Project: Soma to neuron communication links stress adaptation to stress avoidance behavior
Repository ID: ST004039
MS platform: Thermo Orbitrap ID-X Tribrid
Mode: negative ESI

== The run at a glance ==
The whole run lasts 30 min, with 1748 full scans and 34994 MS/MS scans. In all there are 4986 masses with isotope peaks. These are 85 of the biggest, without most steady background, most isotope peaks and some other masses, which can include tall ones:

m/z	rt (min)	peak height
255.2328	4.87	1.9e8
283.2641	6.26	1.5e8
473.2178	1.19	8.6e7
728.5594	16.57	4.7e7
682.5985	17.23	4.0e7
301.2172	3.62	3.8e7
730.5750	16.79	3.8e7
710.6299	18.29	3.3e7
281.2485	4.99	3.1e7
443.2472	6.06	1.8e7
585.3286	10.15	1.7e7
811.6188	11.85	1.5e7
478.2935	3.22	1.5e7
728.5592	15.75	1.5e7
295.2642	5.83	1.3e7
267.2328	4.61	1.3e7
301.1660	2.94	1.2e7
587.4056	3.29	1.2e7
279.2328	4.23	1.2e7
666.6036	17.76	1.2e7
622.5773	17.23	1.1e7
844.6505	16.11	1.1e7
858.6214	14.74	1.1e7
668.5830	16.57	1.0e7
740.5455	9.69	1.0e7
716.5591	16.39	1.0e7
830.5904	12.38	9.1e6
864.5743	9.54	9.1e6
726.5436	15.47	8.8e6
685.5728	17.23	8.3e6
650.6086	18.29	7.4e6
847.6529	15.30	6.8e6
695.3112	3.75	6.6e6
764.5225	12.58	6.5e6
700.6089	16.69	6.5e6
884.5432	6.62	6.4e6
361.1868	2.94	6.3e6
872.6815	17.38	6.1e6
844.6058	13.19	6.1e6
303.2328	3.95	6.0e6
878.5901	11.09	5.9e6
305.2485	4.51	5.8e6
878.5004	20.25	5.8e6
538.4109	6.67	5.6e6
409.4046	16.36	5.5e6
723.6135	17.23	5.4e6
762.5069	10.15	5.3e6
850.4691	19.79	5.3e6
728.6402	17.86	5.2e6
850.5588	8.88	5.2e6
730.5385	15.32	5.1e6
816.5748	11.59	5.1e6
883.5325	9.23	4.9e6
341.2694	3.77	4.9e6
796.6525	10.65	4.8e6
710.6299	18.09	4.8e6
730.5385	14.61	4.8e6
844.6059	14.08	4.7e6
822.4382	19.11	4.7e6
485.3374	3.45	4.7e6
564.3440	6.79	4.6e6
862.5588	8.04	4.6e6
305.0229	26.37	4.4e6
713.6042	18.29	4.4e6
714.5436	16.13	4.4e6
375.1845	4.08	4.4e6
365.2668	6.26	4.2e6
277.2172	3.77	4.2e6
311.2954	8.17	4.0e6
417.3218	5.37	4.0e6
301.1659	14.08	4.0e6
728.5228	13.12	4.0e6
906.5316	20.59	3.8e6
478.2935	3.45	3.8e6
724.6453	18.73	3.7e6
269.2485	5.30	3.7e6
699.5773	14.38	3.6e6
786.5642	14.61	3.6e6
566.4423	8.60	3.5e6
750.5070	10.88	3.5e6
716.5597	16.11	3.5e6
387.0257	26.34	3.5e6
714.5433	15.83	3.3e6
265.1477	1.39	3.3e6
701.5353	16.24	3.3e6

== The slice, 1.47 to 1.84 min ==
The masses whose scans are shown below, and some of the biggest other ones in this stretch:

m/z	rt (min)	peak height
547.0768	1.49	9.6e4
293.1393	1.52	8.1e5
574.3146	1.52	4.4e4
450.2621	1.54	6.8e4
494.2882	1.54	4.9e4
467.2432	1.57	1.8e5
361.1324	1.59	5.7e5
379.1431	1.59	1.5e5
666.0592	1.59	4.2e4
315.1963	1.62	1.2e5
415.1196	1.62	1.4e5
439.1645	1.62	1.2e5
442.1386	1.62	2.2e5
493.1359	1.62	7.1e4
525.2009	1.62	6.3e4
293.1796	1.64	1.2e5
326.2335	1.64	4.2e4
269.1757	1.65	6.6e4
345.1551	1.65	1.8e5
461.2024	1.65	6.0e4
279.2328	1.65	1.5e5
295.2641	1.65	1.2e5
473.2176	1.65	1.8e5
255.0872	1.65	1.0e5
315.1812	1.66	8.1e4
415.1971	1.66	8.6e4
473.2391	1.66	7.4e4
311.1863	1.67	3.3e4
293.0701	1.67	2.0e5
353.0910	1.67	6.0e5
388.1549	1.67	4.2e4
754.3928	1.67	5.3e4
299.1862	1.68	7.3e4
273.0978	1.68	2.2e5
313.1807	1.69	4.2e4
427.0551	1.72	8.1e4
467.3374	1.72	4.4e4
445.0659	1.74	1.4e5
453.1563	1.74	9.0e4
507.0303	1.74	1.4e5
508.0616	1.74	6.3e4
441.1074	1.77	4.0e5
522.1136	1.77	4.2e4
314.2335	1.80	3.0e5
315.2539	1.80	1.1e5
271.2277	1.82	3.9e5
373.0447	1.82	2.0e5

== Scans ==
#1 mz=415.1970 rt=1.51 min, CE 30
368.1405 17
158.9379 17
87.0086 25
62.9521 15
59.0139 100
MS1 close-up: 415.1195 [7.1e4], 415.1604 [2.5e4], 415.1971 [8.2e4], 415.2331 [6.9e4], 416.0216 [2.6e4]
Composition C20H31O9-; not identified further. This scan alone may not settle the call. The spectrum may be mixed.
Peak formulas, by exact mass:
  59.0139: C2H3O2-
  87.0086: C3H3O3-

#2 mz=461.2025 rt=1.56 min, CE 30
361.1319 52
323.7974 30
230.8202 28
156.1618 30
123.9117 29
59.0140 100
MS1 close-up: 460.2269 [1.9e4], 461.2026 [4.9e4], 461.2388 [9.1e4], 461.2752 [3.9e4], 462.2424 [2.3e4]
Composition C21H33O11-; not identified further. This scan alone may not settle the call. The spectrum may be mixed.

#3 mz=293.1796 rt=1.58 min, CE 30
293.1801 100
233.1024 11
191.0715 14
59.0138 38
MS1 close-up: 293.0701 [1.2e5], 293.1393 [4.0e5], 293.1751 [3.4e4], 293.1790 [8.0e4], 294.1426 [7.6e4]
Likely magnesium adduct ion: MgC16H29OS-. The spectrum may be mixed.

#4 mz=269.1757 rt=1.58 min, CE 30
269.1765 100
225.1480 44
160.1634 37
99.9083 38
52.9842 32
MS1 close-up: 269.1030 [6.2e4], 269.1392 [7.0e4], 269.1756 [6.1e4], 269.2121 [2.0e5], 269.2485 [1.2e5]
Ion formula probably C15H25O4-. This scan alone may not settle the call. The spectrum may be mixed.

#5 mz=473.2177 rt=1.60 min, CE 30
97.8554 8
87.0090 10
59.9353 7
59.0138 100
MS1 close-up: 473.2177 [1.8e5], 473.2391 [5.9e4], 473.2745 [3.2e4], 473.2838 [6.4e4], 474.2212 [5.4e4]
Ion formula probably C26H33O8-. The spectrum may be mixed.
Peak formulas, by exact mass:
  59.0138: C2H3O2-
  87.0090: C3H3O3-

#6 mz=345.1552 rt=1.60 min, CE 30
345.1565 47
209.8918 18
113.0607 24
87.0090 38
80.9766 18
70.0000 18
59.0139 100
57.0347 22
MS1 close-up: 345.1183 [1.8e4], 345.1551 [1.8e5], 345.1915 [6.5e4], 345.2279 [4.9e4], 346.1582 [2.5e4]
Composition C16H25O8-; not identified further.
Peak formulas, by exact mass:
  57.0347: C3H5O-
  59.0139: C2H3O2-
  87.0090: C3H3O3-
  113.0607: C6H9O2-
  345.1565: C16H25O8- precursor

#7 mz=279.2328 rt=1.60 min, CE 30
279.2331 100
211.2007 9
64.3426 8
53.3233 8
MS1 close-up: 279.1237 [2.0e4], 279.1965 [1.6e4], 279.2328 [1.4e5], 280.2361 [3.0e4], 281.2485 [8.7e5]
Ion formula probably C18H31O2-. This ion alone may not settle the call.

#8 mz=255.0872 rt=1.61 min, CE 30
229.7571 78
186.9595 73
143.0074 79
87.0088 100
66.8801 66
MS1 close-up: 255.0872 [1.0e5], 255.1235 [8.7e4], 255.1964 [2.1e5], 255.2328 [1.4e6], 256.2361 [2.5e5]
Ion formula probably C12H15O6-. This scan alone may not settle the call. The spectrum may be mixed.

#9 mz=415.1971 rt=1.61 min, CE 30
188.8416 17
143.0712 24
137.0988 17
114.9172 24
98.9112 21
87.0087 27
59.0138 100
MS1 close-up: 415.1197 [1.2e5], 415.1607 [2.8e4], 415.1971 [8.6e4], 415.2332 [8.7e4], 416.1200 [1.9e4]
Ion formula probably C20H31O9-. The spectrum may be mixed.
Peak formulas, by exact mass:
  59.0138: C2H3O2-
  87.0087: C3H3O3-
  143.0712: C7H11O3-

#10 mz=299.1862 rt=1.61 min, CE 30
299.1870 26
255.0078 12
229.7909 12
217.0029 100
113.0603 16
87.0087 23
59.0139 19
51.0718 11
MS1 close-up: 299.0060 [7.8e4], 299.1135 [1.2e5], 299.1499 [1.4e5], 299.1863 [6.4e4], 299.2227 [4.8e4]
Ion formula probably C16H27O5-. This scan alone may not settle the call. The spectrum may be mixed.

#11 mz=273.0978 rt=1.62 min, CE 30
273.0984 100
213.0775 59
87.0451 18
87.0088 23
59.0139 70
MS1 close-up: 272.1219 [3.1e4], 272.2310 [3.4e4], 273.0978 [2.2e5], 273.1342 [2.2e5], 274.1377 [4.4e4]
Composition C12H17O7-; not identified further.
Peak formulas, by exact mass:
  59.0139: C2H3O2-
  87.0088: C3H3O3-
  87.0451: C4H7O2-
  213.0775: C10H13O5- loss of C2H4O2
  273.0984: C12H17O7- precursor

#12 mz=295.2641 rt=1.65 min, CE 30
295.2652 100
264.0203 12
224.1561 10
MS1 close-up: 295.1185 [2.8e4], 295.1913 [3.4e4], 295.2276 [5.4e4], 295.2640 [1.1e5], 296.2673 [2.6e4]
Ion formula probably C19H35O2-. This scan alone may not settle the call. The spectrum may be mixed.

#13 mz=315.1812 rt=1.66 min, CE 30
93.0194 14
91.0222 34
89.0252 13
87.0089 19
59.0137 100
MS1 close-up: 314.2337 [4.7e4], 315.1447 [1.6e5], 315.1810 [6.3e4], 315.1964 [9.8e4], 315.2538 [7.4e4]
Composition C16H27O6-; not identified further. This scan alone may not settle the call. The spectrum may be mixed.
Peak formulas, by exact mass:
  59.0137: C2H3O2-
  87.0089: C3H3O3-
  89.0252: C3H5O3-
  93.0194: C2H5O4-

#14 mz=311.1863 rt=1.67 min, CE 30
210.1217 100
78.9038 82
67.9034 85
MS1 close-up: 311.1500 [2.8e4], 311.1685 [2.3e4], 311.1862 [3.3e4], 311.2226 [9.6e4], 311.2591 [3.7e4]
Ion formula probably C17H27O5-. This ion alone may not settle the call. The spectrum may be mixed.

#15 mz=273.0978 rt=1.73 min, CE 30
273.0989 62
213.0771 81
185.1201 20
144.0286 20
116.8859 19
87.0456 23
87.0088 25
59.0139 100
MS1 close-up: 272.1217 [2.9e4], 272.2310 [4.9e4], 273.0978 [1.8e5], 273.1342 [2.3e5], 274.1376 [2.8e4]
Composition C12H17O7-; not identified further.
Peak formulas, by exact mass:
  59.0139: C2H3O2-
  87.0088: C3H3O3-
  87.0456: C4H7O2-
  213.0771: C10H13O5- loss of C2H4O2
  273.0989: C12H17O7- precursor

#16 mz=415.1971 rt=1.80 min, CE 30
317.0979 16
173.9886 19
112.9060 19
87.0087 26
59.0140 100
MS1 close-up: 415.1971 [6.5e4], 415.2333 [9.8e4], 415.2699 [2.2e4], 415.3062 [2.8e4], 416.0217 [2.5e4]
Composition C20H31O9-; not identified further. This scan alone may not settle the call. The spectrum may be mixed.
Peak formulas, by exact mass:
  59.0140: C2H3O2-
  87.0087: C3H3O3-

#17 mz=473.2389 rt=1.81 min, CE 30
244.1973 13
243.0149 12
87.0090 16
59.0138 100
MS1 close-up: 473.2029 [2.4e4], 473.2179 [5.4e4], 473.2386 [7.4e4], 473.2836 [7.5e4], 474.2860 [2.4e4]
Ion formula probably C23H37O10-. This ion alone may not settle the call. The spectrum may be mixed.
Peak formulas, by exact mass:
  59.0138: C2H3O2-
  87.0090: C3H3O3-
  243.0149: C9H7O8-

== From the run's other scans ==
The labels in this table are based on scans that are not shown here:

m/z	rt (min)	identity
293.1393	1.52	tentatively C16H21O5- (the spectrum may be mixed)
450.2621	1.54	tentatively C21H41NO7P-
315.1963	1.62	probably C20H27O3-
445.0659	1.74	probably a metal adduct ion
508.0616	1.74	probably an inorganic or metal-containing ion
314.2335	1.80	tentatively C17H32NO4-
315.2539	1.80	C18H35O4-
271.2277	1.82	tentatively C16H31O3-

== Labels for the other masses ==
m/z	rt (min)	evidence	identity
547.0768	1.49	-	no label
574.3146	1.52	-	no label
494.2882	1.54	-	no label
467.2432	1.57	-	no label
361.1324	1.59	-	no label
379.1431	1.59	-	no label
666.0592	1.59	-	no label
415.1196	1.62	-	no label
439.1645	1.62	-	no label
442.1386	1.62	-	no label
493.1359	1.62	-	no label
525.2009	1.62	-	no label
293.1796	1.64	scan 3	probably a magnesium adduct ion
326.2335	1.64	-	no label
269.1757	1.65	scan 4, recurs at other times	tentatively C15H25O4- (the spectrum may be mixed) (perhaps background, or a peak's tail)
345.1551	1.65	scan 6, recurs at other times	C16H25O8- (perhaps background, or a peak's tail)
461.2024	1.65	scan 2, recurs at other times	probably C21H33O11- (the spectrum may be mixed) (perhaps background, or a peak's tail)
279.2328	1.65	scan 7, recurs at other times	tentatively C18H31O2- (perhaps background, or a peak's tail)
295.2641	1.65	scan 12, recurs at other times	tentatively C19H35O2- (the spectrum may be mixed) (perhaps background, or a peak's tail)
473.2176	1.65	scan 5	tentatively C26H33O8- (the spectrum may be mixed)
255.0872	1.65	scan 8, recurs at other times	tentatively C12H15O6- (the spectrum may be mixed) (perhaps background, or a peak's tail)
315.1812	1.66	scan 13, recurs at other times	probably C16H27O6- (the spectrum may be mixed) (perhaps background, or a peak's tail)
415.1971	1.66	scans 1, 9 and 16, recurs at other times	probably C20H31O9- (the spectrum may be mixed) (perhaps background, or a peak's tail)
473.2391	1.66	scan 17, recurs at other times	tentatively C23H37O10- (the spectrum may be mixed) (perhaps background, or a peak's tail)
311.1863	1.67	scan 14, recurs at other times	tentatively C17H27O5- (the spectrum may be mixed) (perhaps background, or a peak's tail)
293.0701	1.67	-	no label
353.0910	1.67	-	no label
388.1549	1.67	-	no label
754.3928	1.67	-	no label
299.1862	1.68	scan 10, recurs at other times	tentatively C16H27O5- (the spectrum may be mixed) (perhaps background, or a peak's tail)
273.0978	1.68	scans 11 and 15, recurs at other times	C12H17O7- (perhaps background, or a peak's tail)
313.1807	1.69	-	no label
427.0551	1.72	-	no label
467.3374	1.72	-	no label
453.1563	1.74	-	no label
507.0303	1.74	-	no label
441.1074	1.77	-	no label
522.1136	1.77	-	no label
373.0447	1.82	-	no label